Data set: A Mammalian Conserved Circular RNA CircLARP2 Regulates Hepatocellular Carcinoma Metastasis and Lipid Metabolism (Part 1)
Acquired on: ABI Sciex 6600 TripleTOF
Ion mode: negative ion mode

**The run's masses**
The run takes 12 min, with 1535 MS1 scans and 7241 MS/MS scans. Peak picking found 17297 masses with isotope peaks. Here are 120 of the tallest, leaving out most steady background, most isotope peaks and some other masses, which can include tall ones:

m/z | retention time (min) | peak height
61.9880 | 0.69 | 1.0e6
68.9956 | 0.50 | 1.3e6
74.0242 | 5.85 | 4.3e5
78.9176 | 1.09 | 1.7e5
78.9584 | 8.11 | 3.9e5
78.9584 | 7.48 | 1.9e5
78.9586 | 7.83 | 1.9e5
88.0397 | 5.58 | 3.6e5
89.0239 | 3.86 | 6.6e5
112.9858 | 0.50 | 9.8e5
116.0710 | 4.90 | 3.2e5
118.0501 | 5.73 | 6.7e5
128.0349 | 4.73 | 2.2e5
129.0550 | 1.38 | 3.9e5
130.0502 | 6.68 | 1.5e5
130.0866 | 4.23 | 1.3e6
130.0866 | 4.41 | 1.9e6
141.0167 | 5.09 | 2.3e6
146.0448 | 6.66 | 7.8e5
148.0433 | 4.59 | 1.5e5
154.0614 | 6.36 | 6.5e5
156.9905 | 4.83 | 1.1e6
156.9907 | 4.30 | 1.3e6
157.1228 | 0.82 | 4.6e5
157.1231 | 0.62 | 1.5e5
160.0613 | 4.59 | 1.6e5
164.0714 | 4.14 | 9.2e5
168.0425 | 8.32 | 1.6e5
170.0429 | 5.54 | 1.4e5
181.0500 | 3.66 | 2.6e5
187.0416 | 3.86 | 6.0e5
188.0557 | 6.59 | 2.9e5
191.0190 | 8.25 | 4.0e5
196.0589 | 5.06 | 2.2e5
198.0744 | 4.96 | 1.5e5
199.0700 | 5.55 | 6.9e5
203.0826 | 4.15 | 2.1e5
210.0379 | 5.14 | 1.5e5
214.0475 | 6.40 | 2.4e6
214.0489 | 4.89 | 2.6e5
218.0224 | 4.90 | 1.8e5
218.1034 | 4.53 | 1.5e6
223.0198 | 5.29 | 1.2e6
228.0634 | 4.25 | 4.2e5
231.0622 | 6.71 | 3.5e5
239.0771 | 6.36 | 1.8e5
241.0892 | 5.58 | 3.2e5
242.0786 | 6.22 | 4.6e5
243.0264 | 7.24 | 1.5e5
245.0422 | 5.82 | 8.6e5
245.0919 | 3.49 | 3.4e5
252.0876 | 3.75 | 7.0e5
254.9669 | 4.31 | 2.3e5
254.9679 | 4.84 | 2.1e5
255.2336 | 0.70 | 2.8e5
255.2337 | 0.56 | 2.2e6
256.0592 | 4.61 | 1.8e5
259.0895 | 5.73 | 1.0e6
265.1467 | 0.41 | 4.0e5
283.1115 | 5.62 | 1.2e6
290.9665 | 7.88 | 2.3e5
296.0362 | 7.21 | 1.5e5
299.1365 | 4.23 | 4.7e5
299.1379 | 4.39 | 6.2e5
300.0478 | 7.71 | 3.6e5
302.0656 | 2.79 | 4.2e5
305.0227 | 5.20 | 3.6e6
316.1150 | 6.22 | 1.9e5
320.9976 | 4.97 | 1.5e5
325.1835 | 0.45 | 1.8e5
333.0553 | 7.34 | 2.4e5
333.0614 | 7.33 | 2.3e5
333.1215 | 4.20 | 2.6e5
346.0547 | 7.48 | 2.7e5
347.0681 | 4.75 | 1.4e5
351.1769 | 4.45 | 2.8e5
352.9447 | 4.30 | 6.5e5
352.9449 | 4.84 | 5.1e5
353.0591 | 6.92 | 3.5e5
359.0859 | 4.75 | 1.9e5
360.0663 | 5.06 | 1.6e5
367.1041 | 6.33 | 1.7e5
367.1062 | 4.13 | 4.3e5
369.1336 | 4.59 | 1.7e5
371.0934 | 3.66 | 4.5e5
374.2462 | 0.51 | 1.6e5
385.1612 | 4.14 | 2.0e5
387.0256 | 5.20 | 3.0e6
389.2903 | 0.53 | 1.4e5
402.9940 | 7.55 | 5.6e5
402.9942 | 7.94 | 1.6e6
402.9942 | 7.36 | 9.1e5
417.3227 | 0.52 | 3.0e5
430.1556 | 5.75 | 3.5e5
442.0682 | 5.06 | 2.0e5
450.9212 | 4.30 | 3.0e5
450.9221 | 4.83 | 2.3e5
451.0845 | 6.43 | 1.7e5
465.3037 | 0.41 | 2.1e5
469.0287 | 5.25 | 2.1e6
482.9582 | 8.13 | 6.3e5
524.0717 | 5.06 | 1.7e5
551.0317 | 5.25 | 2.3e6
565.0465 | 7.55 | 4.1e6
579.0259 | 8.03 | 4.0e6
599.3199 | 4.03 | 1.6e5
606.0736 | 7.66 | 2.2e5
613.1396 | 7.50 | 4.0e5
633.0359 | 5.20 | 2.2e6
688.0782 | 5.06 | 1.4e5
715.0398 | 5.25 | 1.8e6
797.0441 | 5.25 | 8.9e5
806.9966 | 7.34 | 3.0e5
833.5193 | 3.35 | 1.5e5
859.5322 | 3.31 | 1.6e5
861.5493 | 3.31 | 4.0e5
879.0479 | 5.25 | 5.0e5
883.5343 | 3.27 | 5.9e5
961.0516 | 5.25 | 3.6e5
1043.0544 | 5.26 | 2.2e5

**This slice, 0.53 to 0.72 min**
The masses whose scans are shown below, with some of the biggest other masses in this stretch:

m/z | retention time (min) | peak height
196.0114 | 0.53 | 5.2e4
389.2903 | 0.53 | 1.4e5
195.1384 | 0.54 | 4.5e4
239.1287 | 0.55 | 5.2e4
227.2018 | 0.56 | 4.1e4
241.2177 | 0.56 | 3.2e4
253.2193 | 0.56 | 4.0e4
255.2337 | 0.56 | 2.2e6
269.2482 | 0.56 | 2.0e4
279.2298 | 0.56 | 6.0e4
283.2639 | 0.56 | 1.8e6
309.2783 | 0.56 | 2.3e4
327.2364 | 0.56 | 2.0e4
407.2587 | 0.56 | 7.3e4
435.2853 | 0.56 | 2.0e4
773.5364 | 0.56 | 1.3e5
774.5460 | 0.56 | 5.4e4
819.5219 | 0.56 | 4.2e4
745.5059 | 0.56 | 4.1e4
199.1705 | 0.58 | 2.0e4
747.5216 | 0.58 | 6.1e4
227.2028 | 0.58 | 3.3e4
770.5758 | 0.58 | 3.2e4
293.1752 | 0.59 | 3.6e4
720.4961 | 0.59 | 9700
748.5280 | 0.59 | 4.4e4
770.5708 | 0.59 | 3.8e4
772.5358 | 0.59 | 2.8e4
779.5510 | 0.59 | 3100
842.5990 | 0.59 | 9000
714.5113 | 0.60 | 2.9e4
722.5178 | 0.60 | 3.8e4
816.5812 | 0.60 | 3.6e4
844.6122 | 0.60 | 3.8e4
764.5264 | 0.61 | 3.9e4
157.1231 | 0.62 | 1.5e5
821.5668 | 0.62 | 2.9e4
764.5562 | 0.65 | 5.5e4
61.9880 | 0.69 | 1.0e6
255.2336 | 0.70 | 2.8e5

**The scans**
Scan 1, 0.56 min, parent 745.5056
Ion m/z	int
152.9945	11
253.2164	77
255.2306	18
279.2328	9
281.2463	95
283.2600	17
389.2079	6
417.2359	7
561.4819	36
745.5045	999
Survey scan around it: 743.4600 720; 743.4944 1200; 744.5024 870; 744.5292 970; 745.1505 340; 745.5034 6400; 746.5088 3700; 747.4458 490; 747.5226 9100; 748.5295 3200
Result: Lipid: PG 16:1_18:1 (C40H75O10P, [M-H]-).
Assigned peaks: 745.5045 precursor | 389.2079 C19H34O6P- | 281.2463 C18H33O2- | 279.2328 C18H31O2- | 255.2306 C16H31O2- | 253.2164 C16H29O2- | 152.9945 C3H6O5P-

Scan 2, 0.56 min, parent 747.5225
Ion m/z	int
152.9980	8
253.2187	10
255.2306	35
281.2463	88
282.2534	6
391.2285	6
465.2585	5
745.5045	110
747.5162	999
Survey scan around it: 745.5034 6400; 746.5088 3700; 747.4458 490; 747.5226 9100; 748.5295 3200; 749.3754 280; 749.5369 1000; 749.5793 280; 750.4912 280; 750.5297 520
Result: Composition C40H76O10P-; not identified further.
Assigned peaks: 747.5162 precursor | 465.2585 C22H42O8P- | 391.2285 C26H31O3- | 281.2463 C18H33O2- | 255.2306 C16H31O2- | 253.2187 C16H29O2-

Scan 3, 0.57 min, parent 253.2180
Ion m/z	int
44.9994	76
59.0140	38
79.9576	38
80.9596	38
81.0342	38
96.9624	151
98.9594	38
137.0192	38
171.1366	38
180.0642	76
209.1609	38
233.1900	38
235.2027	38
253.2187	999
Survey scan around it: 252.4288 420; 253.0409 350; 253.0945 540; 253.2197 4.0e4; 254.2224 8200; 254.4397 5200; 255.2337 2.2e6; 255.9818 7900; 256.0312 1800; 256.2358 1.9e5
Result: Composition C16H29O2-; not identified further. This scan alone may not settle the call.

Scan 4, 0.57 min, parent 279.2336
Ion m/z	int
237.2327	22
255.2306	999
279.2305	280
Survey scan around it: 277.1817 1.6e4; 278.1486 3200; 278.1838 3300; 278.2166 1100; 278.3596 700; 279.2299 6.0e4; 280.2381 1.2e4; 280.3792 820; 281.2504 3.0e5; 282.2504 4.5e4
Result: Ion formula probably C18H31O2-. Possibly formed in the source.

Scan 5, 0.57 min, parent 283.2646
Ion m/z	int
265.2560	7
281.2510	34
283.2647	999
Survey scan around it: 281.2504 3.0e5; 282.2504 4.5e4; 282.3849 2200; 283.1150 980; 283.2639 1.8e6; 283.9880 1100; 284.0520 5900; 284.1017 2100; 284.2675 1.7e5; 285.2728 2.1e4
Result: Ion formula probably C18H35O2-. This scan alone may not settle the call.

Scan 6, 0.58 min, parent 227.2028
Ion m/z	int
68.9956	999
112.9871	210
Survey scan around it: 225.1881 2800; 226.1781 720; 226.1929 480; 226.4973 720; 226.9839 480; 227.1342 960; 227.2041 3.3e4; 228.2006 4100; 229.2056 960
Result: Likely formula C14H28O2 ([M-H]-, ion C14H27O2-). Some main peaks are unassigned, so the spectrum may be mixed.

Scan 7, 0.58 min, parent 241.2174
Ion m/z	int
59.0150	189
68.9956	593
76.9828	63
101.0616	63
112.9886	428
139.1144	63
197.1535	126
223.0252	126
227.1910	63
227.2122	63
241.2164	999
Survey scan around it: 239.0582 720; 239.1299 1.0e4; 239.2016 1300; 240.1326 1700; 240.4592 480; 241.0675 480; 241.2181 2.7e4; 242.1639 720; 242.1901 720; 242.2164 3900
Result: Ion formula probably C15H29O2-.

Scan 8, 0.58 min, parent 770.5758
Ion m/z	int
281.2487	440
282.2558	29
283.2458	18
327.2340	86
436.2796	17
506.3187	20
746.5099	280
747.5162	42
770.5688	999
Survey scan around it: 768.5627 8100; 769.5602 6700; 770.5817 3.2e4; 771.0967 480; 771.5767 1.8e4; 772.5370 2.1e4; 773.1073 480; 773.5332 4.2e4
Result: Likely formula C43H82NO8P ([M-H]-, ion C43H81NO8P-).
Assigned peaks: 770.5688 precursor | 327.2340 C22H31O2- | 281.2487 C18H33O2-

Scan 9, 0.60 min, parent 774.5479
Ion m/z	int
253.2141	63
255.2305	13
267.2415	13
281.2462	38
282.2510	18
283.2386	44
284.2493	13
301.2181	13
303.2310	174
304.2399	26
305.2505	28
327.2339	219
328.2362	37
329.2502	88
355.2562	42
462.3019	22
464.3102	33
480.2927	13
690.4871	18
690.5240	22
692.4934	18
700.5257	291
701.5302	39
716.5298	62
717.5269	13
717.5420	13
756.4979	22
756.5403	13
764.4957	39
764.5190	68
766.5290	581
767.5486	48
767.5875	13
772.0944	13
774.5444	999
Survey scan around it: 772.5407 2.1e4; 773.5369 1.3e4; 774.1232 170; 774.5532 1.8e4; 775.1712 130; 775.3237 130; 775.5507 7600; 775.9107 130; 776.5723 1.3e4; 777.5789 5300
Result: Ion formula probably C45H77NO7P-.

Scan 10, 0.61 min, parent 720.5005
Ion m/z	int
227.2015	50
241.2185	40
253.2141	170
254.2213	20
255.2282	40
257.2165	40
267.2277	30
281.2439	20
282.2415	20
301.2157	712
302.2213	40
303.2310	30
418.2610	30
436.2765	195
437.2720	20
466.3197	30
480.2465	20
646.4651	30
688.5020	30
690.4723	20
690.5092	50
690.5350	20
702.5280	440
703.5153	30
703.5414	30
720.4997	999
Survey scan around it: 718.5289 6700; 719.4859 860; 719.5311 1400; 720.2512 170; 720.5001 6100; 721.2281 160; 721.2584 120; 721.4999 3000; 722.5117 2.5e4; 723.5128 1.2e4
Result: Composition C41H71NO7P-; not identified further. Likely class: Glycerophospholipids. This scan alone may not settle the call.
Assigned peaks: 720.4997 precursor | 303.2310 C20H31O2- | 301.2157 C20H29O2- | 241.2185 C15H29O2- | 227.2015 C14H27O2-

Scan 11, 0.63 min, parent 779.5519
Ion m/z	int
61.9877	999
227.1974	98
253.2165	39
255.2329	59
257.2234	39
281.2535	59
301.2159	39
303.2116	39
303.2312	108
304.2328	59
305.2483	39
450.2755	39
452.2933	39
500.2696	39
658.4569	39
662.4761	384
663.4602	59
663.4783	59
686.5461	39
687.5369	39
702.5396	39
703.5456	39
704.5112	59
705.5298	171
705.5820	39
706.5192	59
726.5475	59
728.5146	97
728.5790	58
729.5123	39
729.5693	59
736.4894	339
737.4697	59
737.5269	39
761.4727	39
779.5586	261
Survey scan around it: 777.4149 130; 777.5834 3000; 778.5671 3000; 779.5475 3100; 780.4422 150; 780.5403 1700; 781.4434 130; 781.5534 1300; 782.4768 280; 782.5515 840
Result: Ion formula probably C40H80N2O10P-. Another ion of the same compound would help confirm this.
Assigned peaks: 779.5586 precursor | 663.4602 C35H68O9P- | 662.4761 C35H69NO8P- | 303.2312 C20H31O2- | 255.2329 C16H31O2-

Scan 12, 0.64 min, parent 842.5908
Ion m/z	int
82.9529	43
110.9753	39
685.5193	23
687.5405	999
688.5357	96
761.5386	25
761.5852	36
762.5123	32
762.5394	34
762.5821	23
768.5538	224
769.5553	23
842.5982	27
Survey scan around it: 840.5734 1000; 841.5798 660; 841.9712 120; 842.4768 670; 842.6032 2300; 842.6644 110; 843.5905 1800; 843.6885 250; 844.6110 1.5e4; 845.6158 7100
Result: Ion formula probably C46H85NO10P-.

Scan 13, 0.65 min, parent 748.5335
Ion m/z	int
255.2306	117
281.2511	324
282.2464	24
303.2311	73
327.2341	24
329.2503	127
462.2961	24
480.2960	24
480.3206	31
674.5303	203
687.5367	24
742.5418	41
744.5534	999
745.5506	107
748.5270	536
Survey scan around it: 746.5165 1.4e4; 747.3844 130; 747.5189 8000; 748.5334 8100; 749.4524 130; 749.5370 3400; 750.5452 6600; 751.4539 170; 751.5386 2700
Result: Composition C43H75NO7P-; not identified further. This scan alone may not settle the call.

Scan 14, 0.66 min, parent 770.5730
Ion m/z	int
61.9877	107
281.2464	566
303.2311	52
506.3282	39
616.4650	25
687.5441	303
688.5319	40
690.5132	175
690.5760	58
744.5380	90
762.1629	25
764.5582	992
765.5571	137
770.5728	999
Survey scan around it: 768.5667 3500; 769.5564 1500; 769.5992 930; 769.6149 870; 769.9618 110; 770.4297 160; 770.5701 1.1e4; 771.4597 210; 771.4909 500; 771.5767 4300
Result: Ion formula probably C43H81NO8P-.

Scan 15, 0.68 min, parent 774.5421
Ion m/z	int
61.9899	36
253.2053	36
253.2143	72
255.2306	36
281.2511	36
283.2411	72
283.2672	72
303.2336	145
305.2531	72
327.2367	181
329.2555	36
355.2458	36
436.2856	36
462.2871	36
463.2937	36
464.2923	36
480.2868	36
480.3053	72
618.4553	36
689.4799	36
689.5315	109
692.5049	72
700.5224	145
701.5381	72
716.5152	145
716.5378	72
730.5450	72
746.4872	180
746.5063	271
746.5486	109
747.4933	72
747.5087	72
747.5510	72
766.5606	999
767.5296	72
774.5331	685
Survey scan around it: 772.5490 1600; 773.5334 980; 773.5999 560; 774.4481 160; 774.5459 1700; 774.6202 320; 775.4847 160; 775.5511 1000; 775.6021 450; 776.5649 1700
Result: Neutral losses: CO to 746.5486, C2H4 to 746.5063.

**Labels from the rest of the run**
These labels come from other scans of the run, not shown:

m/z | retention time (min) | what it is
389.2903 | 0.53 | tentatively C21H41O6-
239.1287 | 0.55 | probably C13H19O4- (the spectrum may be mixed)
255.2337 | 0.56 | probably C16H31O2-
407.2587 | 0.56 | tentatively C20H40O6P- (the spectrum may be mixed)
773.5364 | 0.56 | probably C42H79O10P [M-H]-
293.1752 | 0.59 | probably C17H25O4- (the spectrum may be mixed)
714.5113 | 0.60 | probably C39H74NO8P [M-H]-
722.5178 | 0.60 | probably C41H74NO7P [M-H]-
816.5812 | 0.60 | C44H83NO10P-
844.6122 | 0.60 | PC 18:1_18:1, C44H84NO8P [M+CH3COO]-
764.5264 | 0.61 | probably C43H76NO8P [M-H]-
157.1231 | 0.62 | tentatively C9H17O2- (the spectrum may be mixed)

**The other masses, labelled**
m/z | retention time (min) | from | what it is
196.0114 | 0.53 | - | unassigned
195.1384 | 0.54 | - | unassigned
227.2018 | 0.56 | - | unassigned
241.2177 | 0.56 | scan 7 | tentatively C15H29O2-
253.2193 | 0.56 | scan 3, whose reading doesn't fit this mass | unassigned
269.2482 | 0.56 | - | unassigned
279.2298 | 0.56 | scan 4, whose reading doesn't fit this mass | unassigned
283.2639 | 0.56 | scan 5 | tentatively C18H35O2-
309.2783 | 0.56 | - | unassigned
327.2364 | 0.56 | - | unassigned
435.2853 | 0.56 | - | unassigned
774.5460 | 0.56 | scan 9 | tentatively C45H77NO7P-
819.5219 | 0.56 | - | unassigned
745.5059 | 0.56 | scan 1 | PG 16:1_18:1 or its isomer BMP, C40H75O10P [M-H]-
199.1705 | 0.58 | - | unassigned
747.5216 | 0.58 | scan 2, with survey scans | probably an isotope peak of 746.5199, and not the ion that its scan alone suggests
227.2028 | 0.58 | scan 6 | probably C14H28O2 [M-H]- (the spectrum may be mixed)
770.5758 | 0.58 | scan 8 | probably C43H82NO8P [M-H]-
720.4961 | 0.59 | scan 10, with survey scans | probably an isotope peak of 719.4927, and not the ion that its scan alone suggests
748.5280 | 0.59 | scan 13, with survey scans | probably an isotope peak of 746.5199, and not the ion that its scan alone suggests
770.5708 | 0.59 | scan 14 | tentatively C43H81NO8P-
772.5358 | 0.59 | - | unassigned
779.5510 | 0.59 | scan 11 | tentatively C40H80N2O10P-
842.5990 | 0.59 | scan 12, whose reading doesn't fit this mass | unassigned
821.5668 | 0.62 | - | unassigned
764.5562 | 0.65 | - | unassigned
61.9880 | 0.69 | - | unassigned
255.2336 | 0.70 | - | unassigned